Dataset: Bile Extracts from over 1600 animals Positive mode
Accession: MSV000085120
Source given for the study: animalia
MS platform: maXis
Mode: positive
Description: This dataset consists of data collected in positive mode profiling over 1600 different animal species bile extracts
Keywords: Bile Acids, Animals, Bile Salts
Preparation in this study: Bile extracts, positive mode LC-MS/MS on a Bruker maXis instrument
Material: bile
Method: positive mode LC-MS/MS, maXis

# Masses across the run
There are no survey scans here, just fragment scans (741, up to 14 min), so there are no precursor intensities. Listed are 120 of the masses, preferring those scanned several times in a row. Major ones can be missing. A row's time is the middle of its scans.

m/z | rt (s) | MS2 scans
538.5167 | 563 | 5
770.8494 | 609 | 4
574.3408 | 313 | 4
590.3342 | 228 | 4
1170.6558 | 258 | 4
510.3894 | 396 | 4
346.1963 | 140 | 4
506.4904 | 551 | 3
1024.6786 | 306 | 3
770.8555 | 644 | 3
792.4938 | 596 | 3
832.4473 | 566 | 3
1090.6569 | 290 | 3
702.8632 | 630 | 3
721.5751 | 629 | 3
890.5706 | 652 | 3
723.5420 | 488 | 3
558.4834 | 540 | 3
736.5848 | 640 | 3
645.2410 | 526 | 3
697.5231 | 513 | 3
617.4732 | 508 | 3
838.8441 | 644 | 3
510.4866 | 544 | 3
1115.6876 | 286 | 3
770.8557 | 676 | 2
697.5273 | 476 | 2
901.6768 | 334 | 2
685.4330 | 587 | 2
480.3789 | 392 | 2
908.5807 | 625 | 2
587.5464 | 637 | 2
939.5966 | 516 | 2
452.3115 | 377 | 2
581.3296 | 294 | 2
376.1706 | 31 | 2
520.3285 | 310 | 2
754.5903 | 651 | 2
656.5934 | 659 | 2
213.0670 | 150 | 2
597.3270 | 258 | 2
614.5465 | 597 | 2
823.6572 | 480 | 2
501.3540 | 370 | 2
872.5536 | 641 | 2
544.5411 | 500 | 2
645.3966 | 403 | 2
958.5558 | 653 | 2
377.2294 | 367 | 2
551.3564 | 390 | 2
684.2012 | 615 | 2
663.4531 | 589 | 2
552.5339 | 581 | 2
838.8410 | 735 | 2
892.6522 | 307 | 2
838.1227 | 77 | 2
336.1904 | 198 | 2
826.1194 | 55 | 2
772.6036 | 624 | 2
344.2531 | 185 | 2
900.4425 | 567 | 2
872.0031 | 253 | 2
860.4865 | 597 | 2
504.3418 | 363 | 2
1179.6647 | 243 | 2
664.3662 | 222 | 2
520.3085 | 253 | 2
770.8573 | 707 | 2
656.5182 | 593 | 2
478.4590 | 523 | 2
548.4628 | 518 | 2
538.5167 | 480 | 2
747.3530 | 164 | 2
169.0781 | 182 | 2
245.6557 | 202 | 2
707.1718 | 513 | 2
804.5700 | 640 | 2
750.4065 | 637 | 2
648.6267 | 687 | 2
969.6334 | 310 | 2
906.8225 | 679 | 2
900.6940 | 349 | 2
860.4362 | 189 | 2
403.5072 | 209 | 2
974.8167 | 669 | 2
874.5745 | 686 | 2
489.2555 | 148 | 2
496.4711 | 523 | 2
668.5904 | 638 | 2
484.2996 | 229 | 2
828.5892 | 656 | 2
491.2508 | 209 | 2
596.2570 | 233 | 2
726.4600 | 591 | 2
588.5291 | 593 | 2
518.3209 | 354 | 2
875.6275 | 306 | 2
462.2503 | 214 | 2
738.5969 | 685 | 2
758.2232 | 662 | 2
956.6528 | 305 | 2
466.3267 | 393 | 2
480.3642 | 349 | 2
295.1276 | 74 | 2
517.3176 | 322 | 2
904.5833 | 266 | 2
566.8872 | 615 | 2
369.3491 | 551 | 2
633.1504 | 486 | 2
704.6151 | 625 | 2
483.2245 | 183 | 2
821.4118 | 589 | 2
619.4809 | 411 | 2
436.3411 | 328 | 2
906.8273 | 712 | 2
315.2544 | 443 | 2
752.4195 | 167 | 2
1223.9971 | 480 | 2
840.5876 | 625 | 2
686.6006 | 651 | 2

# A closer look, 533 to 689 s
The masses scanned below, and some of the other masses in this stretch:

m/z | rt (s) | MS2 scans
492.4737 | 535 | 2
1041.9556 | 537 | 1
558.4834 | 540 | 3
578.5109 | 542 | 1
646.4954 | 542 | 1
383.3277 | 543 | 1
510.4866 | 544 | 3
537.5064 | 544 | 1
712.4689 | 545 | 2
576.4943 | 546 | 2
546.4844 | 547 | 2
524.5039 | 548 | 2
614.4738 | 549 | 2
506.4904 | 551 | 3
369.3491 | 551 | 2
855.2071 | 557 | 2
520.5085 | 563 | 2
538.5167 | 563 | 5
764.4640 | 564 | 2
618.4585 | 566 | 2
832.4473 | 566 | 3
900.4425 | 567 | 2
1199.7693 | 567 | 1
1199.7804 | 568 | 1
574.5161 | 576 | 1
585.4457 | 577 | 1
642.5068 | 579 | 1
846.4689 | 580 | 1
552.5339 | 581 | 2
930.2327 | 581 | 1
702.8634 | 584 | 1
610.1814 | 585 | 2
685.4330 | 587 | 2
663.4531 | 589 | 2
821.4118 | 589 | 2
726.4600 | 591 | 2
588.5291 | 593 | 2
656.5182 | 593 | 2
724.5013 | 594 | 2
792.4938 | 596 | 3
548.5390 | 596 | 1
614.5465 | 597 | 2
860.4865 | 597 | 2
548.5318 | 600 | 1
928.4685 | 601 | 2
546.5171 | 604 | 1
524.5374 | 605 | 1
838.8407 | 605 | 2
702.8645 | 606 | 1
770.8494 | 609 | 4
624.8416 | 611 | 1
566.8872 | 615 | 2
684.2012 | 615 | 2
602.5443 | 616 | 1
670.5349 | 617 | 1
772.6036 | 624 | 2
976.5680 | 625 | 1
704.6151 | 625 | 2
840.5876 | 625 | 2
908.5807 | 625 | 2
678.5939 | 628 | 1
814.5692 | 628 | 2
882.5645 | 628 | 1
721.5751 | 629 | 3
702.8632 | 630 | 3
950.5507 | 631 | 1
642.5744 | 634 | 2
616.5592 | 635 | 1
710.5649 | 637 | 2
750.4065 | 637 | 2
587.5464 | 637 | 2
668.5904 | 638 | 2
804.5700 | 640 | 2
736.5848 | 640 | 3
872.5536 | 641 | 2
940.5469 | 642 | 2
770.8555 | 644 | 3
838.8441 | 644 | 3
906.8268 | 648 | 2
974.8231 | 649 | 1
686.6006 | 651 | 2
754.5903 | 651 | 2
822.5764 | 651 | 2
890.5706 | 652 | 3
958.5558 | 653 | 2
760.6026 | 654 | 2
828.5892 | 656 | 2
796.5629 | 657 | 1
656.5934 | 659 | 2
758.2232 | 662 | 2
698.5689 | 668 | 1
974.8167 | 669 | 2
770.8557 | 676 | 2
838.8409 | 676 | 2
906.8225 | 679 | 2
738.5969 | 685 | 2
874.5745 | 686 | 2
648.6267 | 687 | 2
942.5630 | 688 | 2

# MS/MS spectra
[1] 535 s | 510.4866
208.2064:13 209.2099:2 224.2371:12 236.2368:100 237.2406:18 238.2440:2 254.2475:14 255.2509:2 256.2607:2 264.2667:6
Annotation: Likely the lipid Cer 32:1;O2 (C32H63NO3, [M+H]+).
Assigned peaks:
264.2667 = C18H34N+
254.2475 = C16H32NO+
236.2368 = C16H30N+
224.2371 = C15H30N+
208.2064 = C14H26N+

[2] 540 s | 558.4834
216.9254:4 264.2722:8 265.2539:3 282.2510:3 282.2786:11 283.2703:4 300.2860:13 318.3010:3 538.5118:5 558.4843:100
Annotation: Ion formula probably C36H64NO3+. A better scan would help confirm this.

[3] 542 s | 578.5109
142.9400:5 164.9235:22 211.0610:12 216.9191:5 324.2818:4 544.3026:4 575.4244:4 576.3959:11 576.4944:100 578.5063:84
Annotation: The ion is C34H69NNaO4+. This ion alone may not settle the call.

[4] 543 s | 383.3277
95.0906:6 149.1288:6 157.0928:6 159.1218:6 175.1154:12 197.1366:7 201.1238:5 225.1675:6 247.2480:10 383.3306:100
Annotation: Ion formula probably C27H43O+. A better scan would help confirm this.

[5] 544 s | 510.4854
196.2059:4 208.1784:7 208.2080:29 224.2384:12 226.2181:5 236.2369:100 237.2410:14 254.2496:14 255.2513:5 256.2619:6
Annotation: Likely the lipid Cer 32:1;O2 (C32H63NO3, [M+H]+).
Assigned peaks:
256.2619 = C16H34NO+
254.2496 = C16H32NO+
236.2369 = C16H30N+
226.2181 = C14H28NO+
224.2384 = C15H30N+
208.2080 = C14H26N+
196.2059 = C13H26N+

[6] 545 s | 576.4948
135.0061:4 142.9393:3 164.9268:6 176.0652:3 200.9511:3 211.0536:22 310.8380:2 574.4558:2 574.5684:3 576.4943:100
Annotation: The ion is C34H67NNaO4+. This ion alone may not settle the call.

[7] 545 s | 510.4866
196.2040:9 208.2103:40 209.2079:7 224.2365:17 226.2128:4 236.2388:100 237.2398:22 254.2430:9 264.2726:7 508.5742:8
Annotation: Tentatively the lipid Cer 32:1;O2 (C32H63NO3, [M+H]+). A better scan would help confirm this.
Assigned peaks:
236.2388 = C16H30N+
224.2365 = C15H30N+

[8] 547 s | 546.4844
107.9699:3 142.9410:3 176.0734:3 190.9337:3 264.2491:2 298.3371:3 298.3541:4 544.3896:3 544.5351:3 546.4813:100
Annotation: Ion formula probably C33H65NNaO3+. A better scan would help confirm this.

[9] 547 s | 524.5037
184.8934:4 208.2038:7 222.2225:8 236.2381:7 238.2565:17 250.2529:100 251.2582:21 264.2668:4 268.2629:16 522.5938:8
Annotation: Likely formula C33H65NO3 ([M+H]+, ion C33H66NO3+). Likely class: Sphingolipids.
Assigned peaks:
268.2629 = C17H34NO+
250.2529 = C17H32N+
238.2565 = C16H32N+
236.2381 = C16H30N+
222.2225 = C15H28N+

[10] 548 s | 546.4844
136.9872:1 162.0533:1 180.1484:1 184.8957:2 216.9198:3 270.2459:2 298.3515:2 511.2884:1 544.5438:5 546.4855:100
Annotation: Elutes with scan 9, and together they fit one molecule, C33H65NO3, as [M+H]+ there and [M+Na]+ here. So this ion is probably C33H65NNaO3+.

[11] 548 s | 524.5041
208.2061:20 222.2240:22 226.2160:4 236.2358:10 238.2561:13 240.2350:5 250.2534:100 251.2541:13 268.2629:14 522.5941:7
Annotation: Likely formula C33H65NO3 ([M+H]+, ion C33H66NO3+). Likely class: Sphingolipids.
Assigned peaks:
268.2629 = C17H34NO+
250.2534 = C17H32N+
240.2350 = C15H30NO+
238.2561 = C16H32N+
236.2358 = C16H30N+
222.2240 = C15H28N+
208.2061 = C14H26N+

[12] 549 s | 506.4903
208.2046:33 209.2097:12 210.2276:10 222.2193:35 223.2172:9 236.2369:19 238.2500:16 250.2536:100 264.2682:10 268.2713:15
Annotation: Appears at about the same time as scan 9, and the two masses fit one molecule, C33H65NO3, as [M+H]+ there and [M+H-H2O]+ here. Likely the lipid Cer 33:1;O2 (C33H65NO3, [M+H-H2O]+).
Assigned peaks:
264.2682 = C18H34N+
250.2536 = C17H32N+
236.2369 = C16H30N+
208.2046 = C14H26N+

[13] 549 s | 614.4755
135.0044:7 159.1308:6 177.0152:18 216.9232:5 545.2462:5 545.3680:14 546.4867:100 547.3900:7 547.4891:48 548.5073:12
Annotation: Ion formula probably C37H66NaO5+. What was isolated is the M+1 isotope of that ion.

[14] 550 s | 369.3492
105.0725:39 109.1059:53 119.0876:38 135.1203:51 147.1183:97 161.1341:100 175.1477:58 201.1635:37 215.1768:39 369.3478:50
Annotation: The ion is C27H45+. Likely class: Steroids and steroid derivatives.
Assigned peaks:
201.1635 = C15H21+
175.1477 = C13H19+
161.1341 = C12H17+
147.1183 = C11H15+
119.0876 = C9H11+

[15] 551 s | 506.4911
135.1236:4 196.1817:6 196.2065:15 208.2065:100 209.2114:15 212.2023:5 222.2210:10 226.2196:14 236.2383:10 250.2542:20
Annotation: Comes out with scan 9, and the two masses fit one molecule, C33H65NO3, as [M+H]+ there and [M+H-H2O]+ here. Tentatively the lipid Cer 33:1;O2 (C33H65NO3, [M+H-H2O]+).
Assigned peaks:
250.2542 = C17H32N+
236.2383 = C16H30N+
226.2196 = C14H28NO+
222.2210 = C15H28N+
212.2023 = C13H26NO+
208.2065 = C14H26N+
196.2065 = C13H26N+

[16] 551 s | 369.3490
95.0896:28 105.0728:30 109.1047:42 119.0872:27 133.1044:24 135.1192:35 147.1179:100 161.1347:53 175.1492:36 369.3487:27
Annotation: Likely formula C27H48O2 ([M+H-2H2O]+, ion C27H45+). Likely class: Steroids and steroid derivatives.
Assigned peaks:
369.3487 = C27H45+ (precursor)
175.1492 = C13H19+
161.1347 = C12H17+
147.1179 = C11H15+
135.1192 = C10H15+
119.0872 = C9H11+
Ranked candidates for C27H48O2 [M+H-2H2O]+:
0.13 5-beta-cholestan-3-beta,6-beta-diol, CC(C)CCCC(C)C1CCC2C3CC(O)C4CC(O)CCC4(C)C3CCC12C
0.06 CC(C)CCCC(C)C1CCC2C3CCC4CC(O)CC(O)C4(C)C3CCC12C
0.05 5beta-cholestane-3alpha,7alpha-diol, CC(C)CCCC(C)C1CCC2C3C(O)CC4CC(O)CCC4(C)C3CCC12C
0.05 5alpha-Hydroxycholesterol, CC(C)CCCC(C)C1CCC2C3CCC4(O)CC(O)CCC4(C)C3CCC12C
0.71 other

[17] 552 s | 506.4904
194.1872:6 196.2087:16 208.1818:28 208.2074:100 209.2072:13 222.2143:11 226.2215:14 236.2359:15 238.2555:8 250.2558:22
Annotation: Elutes with scan 9, and together they fit one molecule, C33H65NO3, as [M+H]+ there and [M+H-H2O]+ here. Tentatively the lipid Cer 33:1;O2 (C33H65NO3, [M+H-H2O]+). A better scan would help confirm this.
Assigned peaks:
250.2558 = C17H32N+
238.2555 = C16H32N+
236.2359 = C16H30N+
208.2074 = C14H26N+
196.2087 = C13H26N+

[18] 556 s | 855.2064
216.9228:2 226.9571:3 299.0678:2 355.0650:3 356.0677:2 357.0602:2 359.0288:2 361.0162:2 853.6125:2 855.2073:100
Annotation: Ion formula probably C42H40NaO18+.

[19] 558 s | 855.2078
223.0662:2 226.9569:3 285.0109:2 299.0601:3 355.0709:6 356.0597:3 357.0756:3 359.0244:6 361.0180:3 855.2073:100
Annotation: Ion formula probably C42H40NaO18+. A better scan would help confirm this.
Assigned peaks:
855.2073 = C42H40NaO18+ (precursor)
285.0109 = C7H9O12+

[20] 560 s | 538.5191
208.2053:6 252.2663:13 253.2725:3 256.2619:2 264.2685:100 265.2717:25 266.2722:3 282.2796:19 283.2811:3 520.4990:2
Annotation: The fragments point to ceramide: Cer 18:1;O2/16:0, C34H67NO3, [M+H]+. Double-bond positions are not determined.
Assigned peaks:
282.2796 = C18H36NO+
264.2685 = C18H34N+
252.2663 = C17H34N+
208.2053 = C14H26N+

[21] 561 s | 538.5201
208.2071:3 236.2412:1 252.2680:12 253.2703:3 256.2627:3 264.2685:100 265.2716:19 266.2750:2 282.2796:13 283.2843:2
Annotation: Lipid: Cer 18:1;O2/16:0 (C34H67NO3, [M+H]+). Double-bond positions are not determined.
Assigned peaks:
282.2796 = C18H36NO+
264.2685 = C18H34N+
252.2680 = C17H34N+

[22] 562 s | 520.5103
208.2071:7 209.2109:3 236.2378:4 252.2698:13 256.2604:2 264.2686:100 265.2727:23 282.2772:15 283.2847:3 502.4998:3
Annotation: Appears at about the same time as scan 20, and together they fit one molecule, C34H67NO3, as [M+H]+ there and [M+H-H2O]+ here. Lipid: Cer 18:1;O2/16:0 (C34H67NO3, [M+H-H2O]+). Double-bond positions are not determined.
Assigned peaks:
282.2772 = C18H36NO+
264.2686 = C18H34N+
252.2698 = C17H34N+
208.2071 = C14H26N+

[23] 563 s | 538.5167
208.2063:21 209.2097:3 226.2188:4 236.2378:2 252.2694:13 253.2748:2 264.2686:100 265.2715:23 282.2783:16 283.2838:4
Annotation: The fragments point to ceramide: Cer 18:1;O2/16:0, C34H67NO3, [M+H]+.
Assigned peaks:
282.2783 = C18H36NO+
264.2686 = C18H34N+
252.2694 = C17H34N+
226.2188 = C14H28NO+
208.2063 = C14H26N+

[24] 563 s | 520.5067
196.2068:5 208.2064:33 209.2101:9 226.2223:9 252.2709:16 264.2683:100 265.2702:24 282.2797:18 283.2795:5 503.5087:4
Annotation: Elutes with scan 20, and the two masses fit one molecule, C34H67NO3, as [M+H]+ there and [M+H-H2O]+ here. [M+H-H2O]+ of Cer 34:1;O2, C34H67NO3 (rule-based lipid annotation).
Assigned peaks:
282.2797 = C18H36NO+
264.2683 = C18H34N+
252.2709 = C17H34N+
208.2064 = C14H26N+
196.2068 = C13H26N+

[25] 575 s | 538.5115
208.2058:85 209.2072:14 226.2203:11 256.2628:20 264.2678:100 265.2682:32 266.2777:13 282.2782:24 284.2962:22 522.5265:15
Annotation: Tentatively the lipid Cer 34:1;O2 (C34H67NO3, [M+H]+).
Assigned peaks:
284.2962 = C18H38NO+
282.2782 = C18H36NO+
264.2678 = C18H34N+
256.2628 = C16H34NO+
208.2058 = C14H26N+

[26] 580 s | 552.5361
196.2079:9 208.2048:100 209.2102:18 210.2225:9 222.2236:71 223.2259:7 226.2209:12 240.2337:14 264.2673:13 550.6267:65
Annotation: Tentatively the lipid Cer 35:1;O2 (C35H69NO3, [M+H]+).
Assigned peaks:
264.2673 = C18H34N+
240.2337 = C15H30NO+
222.2236 = C15H28N+
210.2225 = C14H28N+
208.2048 = C14H26N+
196.2079 = C13H26N+

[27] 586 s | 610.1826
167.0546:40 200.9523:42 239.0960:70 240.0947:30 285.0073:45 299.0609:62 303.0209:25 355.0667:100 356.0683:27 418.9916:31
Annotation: Likely siloxane background ion. A better scan would help confirm this.

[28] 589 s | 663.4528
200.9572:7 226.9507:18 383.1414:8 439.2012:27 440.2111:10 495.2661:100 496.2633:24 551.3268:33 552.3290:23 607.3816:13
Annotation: Likely Tris(2,4-di-tert-butylphenyl)phosphate, CC(C)(C)c1ccc(OP(=O)(Oc2ccc(C(C)(C)C)cc2C(C)(C)C)Oc2ccc(C(C)(C)C)cc2C(C)(C)C)c(C(C)(C)C)c1 (C42H63O4P, [M+H]+). Likely class: Organic phosphoric acids and derivatives.
Assigned peaks:
551.3268 = C34H48O4P+
495.2661 = C30H40O4P+
439.2012 = C26H32O4P+
383.1414 = C22H24O4P+
Ranked candidates for C42H63O4P [M+H]+:
0.81 Tris(2,4-di-tert-butylphenyl)phosphate, CC(C)(C)c1ccc(OP(=O)(Oc2ccc(C(C)(C)C)cc2C(C)(C)C)Oc2ccc(C(C)(C)C)cc2C(C)(C)C)c(C(C)(C)C)c1
0.19 other

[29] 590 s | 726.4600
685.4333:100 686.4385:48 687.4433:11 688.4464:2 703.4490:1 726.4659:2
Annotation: Ranked ion formulas (unconfirmed): C35H68NO14+ 0.09.

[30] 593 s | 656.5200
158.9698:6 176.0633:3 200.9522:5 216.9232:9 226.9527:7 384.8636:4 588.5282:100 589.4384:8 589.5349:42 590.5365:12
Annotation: Likely inorganic or metal-containing ion.

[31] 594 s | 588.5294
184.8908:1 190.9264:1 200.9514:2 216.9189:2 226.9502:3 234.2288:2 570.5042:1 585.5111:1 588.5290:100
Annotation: Likely inorganic or metal-containing ion. A better scan would help confirm this.

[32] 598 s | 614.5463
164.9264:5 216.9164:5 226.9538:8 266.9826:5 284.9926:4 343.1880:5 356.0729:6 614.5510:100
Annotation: Ion formula probably C38H73NNaO3+. This ion alone may not settle the call.

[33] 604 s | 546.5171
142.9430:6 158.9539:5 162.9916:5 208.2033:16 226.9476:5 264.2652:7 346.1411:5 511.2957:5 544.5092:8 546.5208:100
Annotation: Ion formula probably C36H68NO2+. A better scan would help confirm this.

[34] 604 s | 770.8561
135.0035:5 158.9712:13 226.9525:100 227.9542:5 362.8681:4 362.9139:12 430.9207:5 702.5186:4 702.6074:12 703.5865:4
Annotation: Likely salt cluster ion. A better scan would help confirm this.

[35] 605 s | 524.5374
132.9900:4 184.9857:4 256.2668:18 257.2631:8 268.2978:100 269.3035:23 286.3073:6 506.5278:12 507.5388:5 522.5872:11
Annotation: Likely formula C34H69NO2 ([M+H]+, ion C34H70NO2+).
Assigned peaks:
506.5278 = C34H68NO+ (loss of H2O)
268.2978 = C18H38N+
256.2668 = C16H34NO+

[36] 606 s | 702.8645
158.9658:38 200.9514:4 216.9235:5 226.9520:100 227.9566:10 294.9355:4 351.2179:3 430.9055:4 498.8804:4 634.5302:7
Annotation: Likely salt cluster ion.

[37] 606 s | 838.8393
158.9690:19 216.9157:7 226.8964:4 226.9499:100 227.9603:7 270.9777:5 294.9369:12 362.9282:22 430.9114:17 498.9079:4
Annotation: Likely salt cluster ion.

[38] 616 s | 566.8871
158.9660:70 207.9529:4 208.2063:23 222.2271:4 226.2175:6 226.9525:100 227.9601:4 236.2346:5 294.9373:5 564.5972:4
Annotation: Likely salt cluster ion.

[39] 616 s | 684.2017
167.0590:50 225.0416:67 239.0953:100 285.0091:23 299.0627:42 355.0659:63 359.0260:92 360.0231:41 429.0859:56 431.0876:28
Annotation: Likely siloxane background ion.

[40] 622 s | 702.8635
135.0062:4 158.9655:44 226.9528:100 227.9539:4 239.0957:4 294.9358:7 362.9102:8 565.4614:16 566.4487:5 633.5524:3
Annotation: Likely salt cluster ion. A better scan would help confirm this.

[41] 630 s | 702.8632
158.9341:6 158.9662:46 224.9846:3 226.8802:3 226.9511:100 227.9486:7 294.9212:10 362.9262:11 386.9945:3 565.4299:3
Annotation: Likely salt cluster ion. A better scan would help confirm this.

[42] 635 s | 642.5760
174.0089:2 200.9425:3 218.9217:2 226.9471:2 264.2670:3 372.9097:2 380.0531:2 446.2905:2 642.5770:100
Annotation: Ion formula probably C42H76NO3+. A better scan would help confirm this.

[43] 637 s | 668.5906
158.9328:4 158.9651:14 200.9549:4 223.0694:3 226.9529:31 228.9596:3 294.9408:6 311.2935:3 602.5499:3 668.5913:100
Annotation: Ion formula probably C44H78NO3+. A better scan would help confirm this.

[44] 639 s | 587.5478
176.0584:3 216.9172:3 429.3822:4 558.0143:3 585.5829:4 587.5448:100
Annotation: Likely inorganic or metal-containing ion. A better scan would help confirm this.

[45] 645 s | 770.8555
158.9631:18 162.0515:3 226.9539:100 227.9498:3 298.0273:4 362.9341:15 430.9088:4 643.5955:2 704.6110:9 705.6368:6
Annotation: Likely salt cluster ion.

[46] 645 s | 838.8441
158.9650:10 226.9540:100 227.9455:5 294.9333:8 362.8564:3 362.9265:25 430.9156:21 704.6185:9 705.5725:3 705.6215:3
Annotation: Likely salt cluster ion.

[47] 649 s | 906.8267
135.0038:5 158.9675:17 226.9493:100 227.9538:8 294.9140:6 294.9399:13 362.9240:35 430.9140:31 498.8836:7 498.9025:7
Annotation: Likely salt cluster ion.

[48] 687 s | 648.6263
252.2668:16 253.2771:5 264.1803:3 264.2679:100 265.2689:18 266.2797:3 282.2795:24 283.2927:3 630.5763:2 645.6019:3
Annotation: Fragments are those of a ceramide. Mass fits Cer 18:1;O2/24:1, C42H81NO3, as [M+H]+. Double-bond positions are not determined.
Assigned peaks:
282.2795 = C18H36NO+
264.2679 = C18H34N+
252.2668 = C17H34N+

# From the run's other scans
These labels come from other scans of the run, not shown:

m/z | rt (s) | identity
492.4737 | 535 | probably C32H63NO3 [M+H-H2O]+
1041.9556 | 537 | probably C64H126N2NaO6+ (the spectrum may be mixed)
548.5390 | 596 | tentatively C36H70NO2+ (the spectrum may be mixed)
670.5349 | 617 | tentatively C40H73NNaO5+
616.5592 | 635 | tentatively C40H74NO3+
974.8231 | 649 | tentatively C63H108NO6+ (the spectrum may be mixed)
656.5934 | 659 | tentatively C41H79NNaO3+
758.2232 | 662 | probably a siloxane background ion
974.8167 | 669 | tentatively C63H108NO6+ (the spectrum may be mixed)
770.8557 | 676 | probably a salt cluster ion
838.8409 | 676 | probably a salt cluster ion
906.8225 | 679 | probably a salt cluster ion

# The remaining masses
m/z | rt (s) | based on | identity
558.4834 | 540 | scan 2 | tentatively C36H64NO3+
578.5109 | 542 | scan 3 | probably C34H69NNaO4+
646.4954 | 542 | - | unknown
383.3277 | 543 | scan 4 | tentatively C27H43O+
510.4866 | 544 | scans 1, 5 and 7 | likely Cer 32:1;O2, C32H63NO3 [M+H]+
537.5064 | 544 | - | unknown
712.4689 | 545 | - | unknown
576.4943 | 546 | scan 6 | probably C34H67NNaO4+
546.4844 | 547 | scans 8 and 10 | tentatively C33H65NNaO3+
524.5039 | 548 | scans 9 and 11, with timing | probably [M+H]+ of the molecule that gives 506.4904 (likely Cer 33:1;O2)
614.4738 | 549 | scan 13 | perhaps an isotope peak of C37H66NaO5+
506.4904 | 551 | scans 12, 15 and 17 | likely Cer 33:1;O2, C33H65NO3 [M+H-H2O]+
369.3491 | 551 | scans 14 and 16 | probably C27H48O2 [M+H-2H2O]+
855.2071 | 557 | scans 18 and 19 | tentatively C42H40NaO18+
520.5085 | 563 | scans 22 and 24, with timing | probably [M+H-H2O]+ of the molecule that gives 538.5167 (Cer 18:1;O2/16:0)
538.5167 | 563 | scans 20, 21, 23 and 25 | Cer 18:1;O2/16:0, C34H67NO3 [M+H]+
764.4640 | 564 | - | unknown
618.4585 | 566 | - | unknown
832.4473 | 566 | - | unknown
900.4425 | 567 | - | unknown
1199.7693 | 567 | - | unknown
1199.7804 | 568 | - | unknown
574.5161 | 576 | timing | probably [M+Na]+ of the molecule that gives 552.5339 (tentatively Cer 35:1;O2)
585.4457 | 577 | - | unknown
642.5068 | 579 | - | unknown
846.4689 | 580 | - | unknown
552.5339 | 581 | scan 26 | tentatively Cer 35:1;O2, C35H69NO3 [M+H]+
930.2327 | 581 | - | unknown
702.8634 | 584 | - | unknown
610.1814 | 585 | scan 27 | probably a siloxane background ion
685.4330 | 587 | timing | probably [M+Na]+ of the molecule that gives 663.4531 (likely Tris(2,4-di-tert-butylphenyl)phosphate), usually a lab contaminant
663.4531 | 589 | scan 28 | likely Tris(2,4-di-tert-butylphenyl)phosphate, C42H63O4P [M+H]+, usually a lab contaminant
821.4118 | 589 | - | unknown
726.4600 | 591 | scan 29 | unknown
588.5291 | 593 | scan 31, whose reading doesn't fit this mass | unknown
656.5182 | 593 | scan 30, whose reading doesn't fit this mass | unknown
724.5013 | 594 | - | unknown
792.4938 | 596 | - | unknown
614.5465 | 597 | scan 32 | tentatively C38H73NNaO3+
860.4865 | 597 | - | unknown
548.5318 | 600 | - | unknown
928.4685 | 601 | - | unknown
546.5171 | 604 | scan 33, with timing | tentatively C36H68NO2+, though it may just be [M+Na]+ of the molecule that gives 524.5374 (C34H69NO2)
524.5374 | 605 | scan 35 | probably C34H69NO2 [M+H]+
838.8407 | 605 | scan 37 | probably a salt cluster ion
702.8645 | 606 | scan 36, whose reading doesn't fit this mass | unknown
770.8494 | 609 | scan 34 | probably a salt cluster ion
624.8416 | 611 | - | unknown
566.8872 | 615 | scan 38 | probably a salt cluster ion
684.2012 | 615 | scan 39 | probably a siloxane background ion
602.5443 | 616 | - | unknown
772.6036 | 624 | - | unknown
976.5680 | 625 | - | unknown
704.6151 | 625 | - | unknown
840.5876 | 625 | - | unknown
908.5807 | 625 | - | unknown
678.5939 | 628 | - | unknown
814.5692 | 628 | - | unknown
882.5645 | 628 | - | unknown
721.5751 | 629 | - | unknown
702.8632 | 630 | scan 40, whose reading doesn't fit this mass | unknown
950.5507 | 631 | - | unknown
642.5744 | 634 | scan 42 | tentatively C42H76NO3+
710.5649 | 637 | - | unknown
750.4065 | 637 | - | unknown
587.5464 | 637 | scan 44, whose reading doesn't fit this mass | unknown
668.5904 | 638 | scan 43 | tentatively C44H78NO3+
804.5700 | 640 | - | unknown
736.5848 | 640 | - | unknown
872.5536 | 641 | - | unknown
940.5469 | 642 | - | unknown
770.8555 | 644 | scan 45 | probably a salt cluster ion
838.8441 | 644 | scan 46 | probably a salt cluster ion
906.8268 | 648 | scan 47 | probably a salt cluster ion
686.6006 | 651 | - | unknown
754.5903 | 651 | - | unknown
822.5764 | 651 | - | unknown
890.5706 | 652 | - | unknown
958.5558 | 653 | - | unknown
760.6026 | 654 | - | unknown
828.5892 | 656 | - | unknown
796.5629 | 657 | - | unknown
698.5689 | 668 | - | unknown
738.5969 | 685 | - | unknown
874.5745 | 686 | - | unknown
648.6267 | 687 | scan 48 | Cer 18:1;O2/24:1, C42H81NO3 [M+H]+
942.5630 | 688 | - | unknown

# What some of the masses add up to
- At 551 s, 2 masses probably come from one molecule, likely Cer 33:1;O2 (C33H65NO3): 506.4904 [M+H-H2O]+ and 524.5039 [M+H]+.
- At 563 s, 2 masses probably come from one molecule, Cer 18:1;O2/16:0 (C34H67NO3): 538.5167 [M+H]+ and 520.5085 [M+H-H2O]+.
- At 581 s, 2 masses probably come from one molecule, tentatively Cer 35:1;O2 (C35H69NO3): 552.5339 [M+H]+ and 574.5161 [M+Na]+.
- At 589 s, 2 masses probably come from one molecule, likely Tris(2,4-di-tert-butylphenyl)phosphate (C42H63O4P), usually a lab contaminant: 663.4531 [M+H]+ and 685.4330 [M+Na]+.